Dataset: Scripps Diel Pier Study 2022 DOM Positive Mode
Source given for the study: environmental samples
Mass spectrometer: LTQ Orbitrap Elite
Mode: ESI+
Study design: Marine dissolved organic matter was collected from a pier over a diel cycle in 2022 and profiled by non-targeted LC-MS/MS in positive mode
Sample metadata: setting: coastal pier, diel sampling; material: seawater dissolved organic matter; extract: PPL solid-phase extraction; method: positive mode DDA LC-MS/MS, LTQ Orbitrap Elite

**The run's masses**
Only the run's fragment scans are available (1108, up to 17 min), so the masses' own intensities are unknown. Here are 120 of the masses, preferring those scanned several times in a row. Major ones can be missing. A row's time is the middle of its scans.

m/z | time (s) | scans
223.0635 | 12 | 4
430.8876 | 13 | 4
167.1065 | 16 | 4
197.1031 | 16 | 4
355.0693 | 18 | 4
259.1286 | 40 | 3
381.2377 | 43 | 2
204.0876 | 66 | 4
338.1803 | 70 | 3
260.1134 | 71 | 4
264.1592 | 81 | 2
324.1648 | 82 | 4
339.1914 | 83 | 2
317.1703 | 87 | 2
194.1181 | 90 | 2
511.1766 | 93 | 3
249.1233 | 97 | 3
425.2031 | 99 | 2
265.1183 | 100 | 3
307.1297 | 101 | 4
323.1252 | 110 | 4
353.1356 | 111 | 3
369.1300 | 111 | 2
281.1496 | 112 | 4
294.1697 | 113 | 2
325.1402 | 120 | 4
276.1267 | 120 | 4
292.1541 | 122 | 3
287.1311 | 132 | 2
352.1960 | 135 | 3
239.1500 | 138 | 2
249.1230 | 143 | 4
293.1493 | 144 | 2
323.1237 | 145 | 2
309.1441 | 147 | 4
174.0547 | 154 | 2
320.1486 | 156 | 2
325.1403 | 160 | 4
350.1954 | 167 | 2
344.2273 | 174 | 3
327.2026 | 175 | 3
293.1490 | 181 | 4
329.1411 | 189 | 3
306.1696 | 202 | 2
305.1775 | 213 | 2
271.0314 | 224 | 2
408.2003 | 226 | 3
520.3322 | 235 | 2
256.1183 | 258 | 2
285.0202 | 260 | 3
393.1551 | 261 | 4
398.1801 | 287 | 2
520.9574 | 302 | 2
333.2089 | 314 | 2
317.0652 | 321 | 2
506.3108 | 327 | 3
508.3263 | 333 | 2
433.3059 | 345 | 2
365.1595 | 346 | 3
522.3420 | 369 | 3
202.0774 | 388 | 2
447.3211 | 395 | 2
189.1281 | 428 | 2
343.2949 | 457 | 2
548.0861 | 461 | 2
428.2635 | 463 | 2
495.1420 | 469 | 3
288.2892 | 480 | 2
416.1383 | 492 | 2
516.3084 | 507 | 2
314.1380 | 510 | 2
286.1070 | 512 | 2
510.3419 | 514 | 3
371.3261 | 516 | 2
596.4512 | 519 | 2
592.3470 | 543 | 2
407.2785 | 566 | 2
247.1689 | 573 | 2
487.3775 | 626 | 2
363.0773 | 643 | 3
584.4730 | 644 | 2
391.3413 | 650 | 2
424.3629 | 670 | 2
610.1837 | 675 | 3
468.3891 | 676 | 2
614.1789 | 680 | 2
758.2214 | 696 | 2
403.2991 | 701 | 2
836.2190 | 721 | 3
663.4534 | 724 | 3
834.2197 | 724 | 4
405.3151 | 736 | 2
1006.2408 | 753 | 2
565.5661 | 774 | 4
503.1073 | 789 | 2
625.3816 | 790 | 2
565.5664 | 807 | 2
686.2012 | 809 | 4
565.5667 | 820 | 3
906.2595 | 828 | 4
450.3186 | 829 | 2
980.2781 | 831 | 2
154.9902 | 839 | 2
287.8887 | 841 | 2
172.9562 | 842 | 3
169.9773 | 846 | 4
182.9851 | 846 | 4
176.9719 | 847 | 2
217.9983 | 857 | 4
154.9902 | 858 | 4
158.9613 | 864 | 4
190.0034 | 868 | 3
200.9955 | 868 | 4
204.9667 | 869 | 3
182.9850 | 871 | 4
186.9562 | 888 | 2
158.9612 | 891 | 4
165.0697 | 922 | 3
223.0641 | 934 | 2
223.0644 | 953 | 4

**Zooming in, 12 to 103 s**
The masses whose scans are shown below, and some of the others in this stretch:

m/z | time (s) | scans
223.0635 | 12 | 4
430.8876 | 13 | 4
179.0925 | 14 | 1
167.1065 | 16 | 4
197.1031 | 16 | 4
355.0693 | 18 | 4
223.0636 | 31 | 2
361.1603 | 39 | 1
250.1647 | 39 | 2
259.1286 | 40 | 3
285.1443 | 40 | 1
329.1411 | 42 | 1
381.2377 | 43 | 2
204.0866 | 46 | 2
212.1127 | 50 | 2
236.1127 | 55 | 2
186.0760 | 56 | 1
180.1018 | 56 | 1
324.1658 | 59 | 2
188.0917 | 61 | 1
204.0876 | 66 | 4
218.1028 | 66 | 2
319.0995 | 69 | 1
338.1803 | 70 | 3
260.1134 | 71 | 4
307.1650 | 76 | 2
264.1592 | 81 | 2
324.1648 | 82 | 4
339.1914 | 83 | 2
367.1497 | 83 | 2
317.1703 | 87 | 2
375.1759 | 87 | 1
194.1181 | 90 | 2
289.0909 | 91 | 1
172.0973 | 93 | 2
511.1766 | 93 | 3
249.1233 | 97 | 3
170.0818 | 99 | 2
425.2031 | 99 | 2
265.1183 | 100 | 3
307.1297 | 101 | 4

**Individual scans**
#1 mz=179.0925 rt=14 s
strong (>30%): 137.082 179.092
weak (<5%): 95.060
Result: Composition C8H11N4O+; not identified further. (p = 1.00).
Peaks:
179.092: precursor
137.082: C6H9N4+ loss of C2H2O
95.060: C5H7N2+ loss of C3H4N2O

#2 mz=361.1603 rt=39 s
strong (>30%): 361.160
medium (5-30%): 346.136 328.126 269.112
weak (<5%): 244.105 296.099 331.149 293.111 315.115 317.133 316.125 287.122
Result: Ion C15H25N2O8+, likely [M+H]+ of C15H24N2O8; structure open. (p = 0.93). Likely class: Carboxylic acids and derivatives.
Peaks:
361.160: precursor
346.136: C14H22N2O8+•
331.149: C14H23N2O7+ loss of CH2O
328.126: C14H20N2O7+•
317.133: C13H21N2O7+ loss of C2H4O
296.099: C13H16N2O6+•
293.111: C14H17N2O5+
287.122: C12H19N2O6+ loss of C3H6O2
269.112: C12H17N2O5+ loss of C3H8O3
244.105: C10H16N2O5+•

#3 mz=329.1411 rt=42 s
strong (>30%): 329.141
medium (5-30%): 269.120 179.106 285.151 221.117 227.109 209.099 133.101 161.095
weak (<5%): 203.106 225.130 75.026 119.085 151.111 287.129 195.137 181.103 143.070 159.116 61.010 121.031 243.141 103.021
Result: Formula only (level 4): ion C16H25O5S+; adduct uncertain.
Peaks:
329.141: precursor
287.129: C14H23O4S+ loss of C2H2O
285.151: C15H25O3S+ loss of CO2
269.120: C14H21O3S+ loss of C2H4O2
243.141: C13H23O2S+ loss of C3H2O3
227.109: C12H19O2S+
225.130: C13H21OS+
221.117: C13H17O3+
209.099: C12H17OS+
203.106: C13H15O2+
195.137: C12H19O2+
181.103: C11H17S+
179.106: C11H15O2+
161.095: C11H13O+
159.116: C12H15+
151.111: C10H15O+
143.070: C7H11O3+
133.101: C10H13+
121.031: C4H9O2S+
119.085: C9H11+
103.021: C4H7OS+
75.026: C3H7S+
61.010: C2H5S+

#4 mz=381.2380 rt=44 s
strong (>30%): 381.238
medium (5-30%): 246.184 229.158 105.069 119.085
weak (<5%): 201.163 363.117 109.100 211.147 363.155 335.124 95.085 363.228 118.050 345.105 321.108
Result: Ion C20H33N2O5+; neutral C20H32N2O5, RDBE 6; structure open.
Peaks:
381.238: precursor
246.184: C16H24NO+
229.158: C16H21O+
201.163: C15H21+
119.085: C9H11+
118.050: C4H8NO3+
109.100: C8H13+
105.069: C8H9+
95.085: C7H11+

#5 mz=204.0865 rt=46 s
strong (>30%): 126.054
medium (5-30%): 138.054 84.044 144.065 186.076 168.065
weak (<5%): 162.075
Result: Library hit: N-acetylglucosamine; C8H15NO6; [M+H-H2O]+; CC(O)=NC1C(O)OC(CO)C(O)C1O.
Peaks:
186.076: C8H12NO4+ loss of H2O
168.065: C8H10NO3+ loss of 2 H2O
144.065: C6H10NO3+ loss of C2H4O2
138.054: C7H8NO2+
126.054: C6H8NO2+ loss of C2H6O3
84.044: C4H6NO+

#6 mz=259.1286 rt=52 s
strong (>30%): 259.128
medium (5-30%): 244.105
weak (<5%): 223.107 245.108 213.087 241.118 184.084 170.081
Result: Ion C11H19N2O5+, likely [M+H]+ of C11H18N2O5; structure open. (p = 0.99).
Candidates for C11H18N2O5 [M+H]+, with the chance of each:
aplysiapalythine C, CN=C1CC(O)(CO)CC(NCC(=O)O)=C1OC (0.39)
something else (0.61)
Peaks:
259.128: precursor
244.105: C10H16N2O5+•
241.118: C11H17N2O4+ loss of H2O
223.107: C11H15N2O3+ loss of 2 H2O
213.087: C9H13N2O4+ loss of C2H6O
170.081: C8H12NO3+ loss of C3H7NO2

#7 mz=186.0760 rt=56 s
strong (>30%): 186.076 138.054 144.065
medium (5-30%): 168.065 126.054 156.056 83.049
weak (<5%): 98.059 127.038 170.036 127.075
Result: Composition C8H12NO4+; not identified further. (p = 0.99).
Peaks:
186.076: precursor
168.065: C8H10NO3+ loss of H2O
144.065: C6H10NO3+ loss of C2H2O
138.054: C7H8NO2+ loss of CH4O2
127.075: C7H11O2+ loss of CHNO2
127.038: C6H7O3+ loss of C2H5NO
126.054: C6H8NO2+ loss of C2H4O2
98.059: C5H8NO+ loss of C3H4O3
83.049: C5H7O+

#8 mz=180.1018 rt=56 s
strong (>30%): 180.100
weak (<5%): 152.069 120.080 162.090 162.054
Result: Composition C10H14NO2+; not identified further. (p = 0.99).
Peaks:
180.100: precursor
152.069: C8H10NO2+ loss of C2H4
120.080: C8H10N+ loss of C2H4O2

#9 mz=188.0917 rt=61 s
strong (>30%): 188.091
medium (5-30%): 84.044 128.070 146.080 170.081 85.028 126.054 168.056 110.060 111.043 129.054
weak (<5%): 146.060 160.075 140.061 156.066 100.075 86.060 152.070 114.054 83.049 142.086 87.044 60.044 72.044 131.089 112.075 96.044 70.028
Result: Composition C8H14NO4+; not identified further. (p = 1.00).
Peaks:
188.091: precursor
170.081: C8H12NO3+ loss of H2O
152.070: C8H10NO2+ loss of 2 H2O
146.080: C6H12NO3+ loss of C2H2O
142.086: C7H12NO2+ loss of CH2O2
129.054: C6H9O3+ loss of C2H5NO
128.070: C6H10NO2+ loss of C2H4O2
126.054: C6H8NO2+ loss of C2H6O2
114.054: C5H8NO2+ loss of C3H6O2
112.075: C6H10NO+ loss of C2H4O3
111.043: C6H7O2+ loss of C2H7NO2
110.060: C6H8NO+ loss of C2H6O3
100.075: C5H10NO+ loss of C3H4O3
96.044: C5H6NO+ loss of C3H8O3
87.044: C4H7O2+
86.060: C4H8NO+
85.028: C4H5O2+
84.044: C4H6NO+
83.049: C5H7O+
72.044: C3H6NO+
70.028: C3H4NO+
60.044: C2H6NO+

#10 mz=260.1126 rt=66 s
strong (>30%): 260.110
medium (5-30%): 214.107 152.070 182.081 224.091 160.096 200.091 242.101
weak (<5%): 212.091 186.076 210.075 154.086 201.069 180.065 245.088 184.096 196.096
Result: Ion C11H18NO6+, likely [M+H]+ of C11H17NO6; structure open. (p = 0.95).
Peaks:
260.110: precursor
242.101: C11H16NO5+ loss of H2O
224.091: C11H14NO4+ loss of 2 H2O
214.107: C10H16NO4+ loss of CH2O2
212.091: C10H14NO4+ loss of CH4O2
210.075: C10H12NO4+
200.091: C9H14NO4+ loss of C2H4O2
196.096: C10H14NO3+ loss of CH2O2 + H2O
186.076: C8H12NO4+ loss of C3H6O2
184.096: C9H14NO3+ loss of C2H4O3
182.081: C9H12NO3+ loss of C2H6O3
180.065: C9H10NO3+
160.096: C7H14NO3+
154.086: C8H12NO2+
152.070: C8H10NO2+

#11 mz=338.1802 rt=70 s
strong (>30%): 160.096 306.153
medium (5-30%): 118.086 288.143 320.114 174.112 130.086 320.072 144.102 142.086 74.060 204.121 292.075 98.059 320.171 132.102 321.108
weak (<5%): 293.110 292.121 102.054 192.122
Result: Composition C14H28NO8+; not identified further. (p = 1.00).
Peaks:
306.153: C13H24NO7+ loss of CH4O
288.143: C13H22NO6+
204.121: C9H18NO4+
192.122: C8H18NO4+
174.112: C8H16NO3+
160.096: C7H14NO3+
144.102: C7H14NO2+
142.086: C7H12NO2+
132.102: C6H14NO2+
130.086: C6H12NO2+
118.086: C5H12NO2+
102.054: C4H8NO2+
98.059: C5H8NO+
74.060: C3H8NO+

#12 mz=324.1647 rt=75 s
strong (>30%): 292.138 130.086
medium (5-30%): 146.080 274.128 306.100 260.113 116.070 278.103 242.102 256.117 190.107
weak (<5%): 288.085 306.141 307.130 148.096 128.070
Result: Ion C13H26NO8+, likely [M+H]+ of C13H25NO8; structure open. (p = 0.95). Likely class: Organooxygen compounds.
Peaks:
292.138: C12H22NO7+ loss of CH4O
274.128: C12H20NO6+
256.117: C12H18NO5+
242.102: C11H16NO5+
190.107: C8H16NO4+
148.096: C6H14NO3+
146.080: C6H12NO3+
130.086: C6H12NO2+
128.070: C6H10NO2+
116.070: C5H10NO2+

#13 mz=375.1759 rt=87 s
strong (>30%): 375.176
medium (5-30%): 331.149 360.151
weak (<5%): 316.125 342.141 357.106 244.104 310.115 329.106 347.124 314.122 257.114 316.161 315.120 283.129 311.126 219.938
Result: Tentative formulas, best first: C16H27N2O8+ 0.47.

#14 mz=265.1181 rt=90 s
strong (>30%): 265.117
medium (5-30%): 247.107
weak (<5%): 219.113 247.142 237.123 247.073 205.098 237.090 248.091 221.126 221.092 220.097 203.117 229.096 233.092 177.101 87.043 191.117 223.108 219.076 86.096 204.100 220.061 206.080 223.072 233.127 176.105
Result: Composition C13H17N2O4+; not identified further. (p = 1.00).
Peaks:
265.117: precursor
248.091: C13H14NO4+ loss of NH3
247.107: C13H15N2O3+ loss of H2O
237.123: C12H17N2O3+ loss of CO
233.092: C12H13N2O3+ loss of CH4O
229.096: C13H13N2O2+ loss of 2 H2O
221.092: C11H13N2O3+ loss of C2H4O
220.097: C12H14NO3+ loss of CH3NO
219.113: C12H15N2O2+ loss of CH2O2
219.076: C11H11N2O3+ loss of C2H6O
206.080: C11H12NO3+ loss of C2H5NO
204.100: C12H14NO2+ loss of CH3NO2
203.117: C12H15N2O+ loss of CH2O3
191.117: C11H15N2O+ loss of C2H2O3
177.101: C10H13N2O+ loss of C3H4O3
87.043: C4H7O2+
86.096: C5H12N+

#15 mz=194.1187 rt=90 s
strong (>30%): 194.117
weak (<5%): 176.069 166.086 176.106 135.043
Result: Ion C11H16NO2+, likely [M+H]+ of C11H15NO2; structure open. (p = 0.77).
Peaks:
194.117: precursor
176.106: C11H14NO+ loss of H2O
166.086: C9H12NO2+ loss of C2H4
135.043: C8H7O2+ loss of C3H9N

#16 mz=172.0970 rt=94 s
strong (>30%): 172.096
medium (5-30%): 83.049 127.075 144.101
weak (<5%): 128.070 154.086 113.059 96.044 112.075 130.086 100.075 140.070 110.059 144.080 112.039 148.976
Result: Best ion formula, uncertain: C8H14NO3+. (p = 0.85).
Peaks:
172.096: precursor
154.086: C8H12NO2+ loss of H2O
144.101: C7H14NO2+ loss of CO
140.070: C7H10NO2+ loss of CH4O
130.086: C6H12NO2+ loss of C2H2O
128.070: C6H10NO2+ loss of C2H4O
127.075: C7H11O2+ loss of CH3NO
113.059: C6H9O2+ loss of C2H5NO
112.075: C6H10NO+ loss of C2H4O2
112.039: C5H6NO2+ loss of C3H8O
110.059: C6H8NO+ loss of C2H6O2
100.075: C5H10NO+ loss of C3H4O2
96.044: C5H6NO+ loss of C3H8O2
83.049: C5H7O+ loss of C3H7NO2

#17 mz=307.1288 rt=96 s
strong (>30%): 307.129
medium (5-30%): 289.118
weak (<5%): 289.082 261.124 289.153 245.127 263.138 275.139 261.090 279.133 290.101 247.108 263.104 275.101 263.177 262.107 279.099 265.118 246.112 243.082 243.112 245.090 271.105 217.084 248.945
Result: Composition C15H19N2O5+; not identified further. (p = 0.99).
Peaks:
307.129: precursor
290.101: C15H16NO5+ loss of NH3
289.118: C15H17N2O4+ loss of H2O
279.133: C14H19N2O4+ loss of CO
275.101: C14H15N2O4+ loss of CH4O
265.118: C13H17N2O4+ loss of C2H2O
263.138: C14H19N2O3+ loss of CO2
262.107: C14H16NO4+ loss of CH3NO
246.112: C14H16NO3+ loss of CH3NO2
245.127: C14H17N2O2+ loss of CH2O3
245.090: C13H13N2O3+ loss of C2H6O2
243.112: C14H15N2O2+ loss of CH2O2 + H2O
217.084: C13H13O3+ loss of C2H6N2O2

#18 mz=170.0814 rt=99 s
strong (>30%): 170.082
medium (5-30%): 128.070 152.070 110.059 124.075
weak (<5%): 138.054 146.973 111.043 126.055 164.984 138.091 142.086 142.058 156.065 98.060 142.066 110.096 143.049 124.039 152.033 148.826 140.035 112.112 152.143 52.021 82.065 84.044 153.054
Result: Composition C8H12NO3+; not identified further. (p = 1.00).
Peaks:
170.082: precursor
156.065: C7H10NO3+ loss of CH2
153.054: C8H9O3+ loss of NH3
152.070: C8H10NO2+ loss of H2O
142.086: C7H12NO2+ loss of CO
138.054: C7H8NO2+ loss of CH4O
128.070: C6H10NO2+ loss of C2H2O
126.055: C6H8NO2+ loss of C2H4O
124.075: C7H10NO+ loss of CH2O2
124.039: C6H6NO2+ loss of C2H6O
111.043: C6H7O2+ loss of C2H5NO
110.059: C6H8NO+ loss of C2H4O2
98.060: C5H8NO+ loss of C3H4O2
84.044: C4H6NO+ loss of C4H6O2
82.065: C5H8N+ loss of C3H4O3

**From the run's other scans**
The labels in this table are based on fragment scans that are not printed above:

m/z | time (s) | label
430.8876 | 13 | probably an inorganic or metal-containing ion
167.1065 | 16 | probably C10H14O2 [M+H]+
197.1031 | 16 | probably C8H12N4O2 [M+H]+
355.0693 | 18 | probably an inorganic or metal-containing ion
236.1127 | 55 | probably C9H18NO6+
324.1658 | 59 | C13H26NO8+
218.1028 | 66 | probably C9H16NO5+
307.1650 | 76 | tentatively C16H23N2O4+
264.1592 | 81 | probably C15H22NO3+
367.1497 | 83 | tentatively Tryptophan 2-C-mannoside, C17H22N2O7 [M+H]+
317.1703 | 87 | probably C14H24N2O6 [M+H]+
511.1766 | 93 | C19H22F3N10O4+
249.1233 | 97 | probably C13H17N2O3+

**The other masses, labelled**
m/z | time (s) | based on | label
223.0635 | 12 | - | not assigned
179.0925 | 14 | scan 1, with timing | probably [M+H-H2O]+ of the molecule that gives 197.1031 (C8H12N4O2)
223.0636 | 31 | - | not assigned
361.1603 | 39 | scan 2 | probably C15H24N2O8 [M+H]+
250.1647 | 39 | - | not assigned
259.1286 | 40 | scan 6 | probably C11H18N2O5 [M+H]+
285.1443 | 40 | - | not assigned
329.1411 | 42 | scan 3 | C16H25O5S+
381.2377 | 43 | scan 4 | C20H33N2O5+
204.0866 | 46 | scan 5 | putatively N-acetylglucosamine, C8H15NO6 [M+H-H2O]+
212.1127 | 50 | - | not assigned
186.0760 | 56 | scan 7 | C8H12NO4+
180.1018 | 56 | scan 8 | C10H14NO2+
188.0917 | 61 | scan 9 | C8H14NO4+
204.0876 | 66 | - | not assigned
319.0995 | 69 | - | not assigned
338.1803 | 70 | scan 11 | C14H28NO8+
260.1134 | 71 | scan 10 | probably C11H17NO6 [M+H]+
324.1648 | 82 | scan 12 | probably C13H25NO8 [M+H]+
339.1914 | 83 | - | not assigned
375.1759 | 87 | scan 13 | not assigned
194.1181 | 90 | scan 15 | probably C11H15NO2 [M+H]+
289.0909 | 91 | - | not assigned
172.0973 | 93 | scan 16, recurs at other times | tentatively C8H14NO3+ (perhaps background, or a peak's tail)
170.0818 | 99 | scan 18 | C8H12NO3+
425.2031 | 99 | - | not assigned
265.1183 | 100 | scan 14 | C13H17N2O4+
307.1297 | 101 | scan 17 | C15H19N2O5+

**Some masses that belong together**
- At 16 s, 2 masses probably come from one molecule, C8H12N4O2: 197.1031 [M+H]+ and 179.0925 [M+H-H2O]+.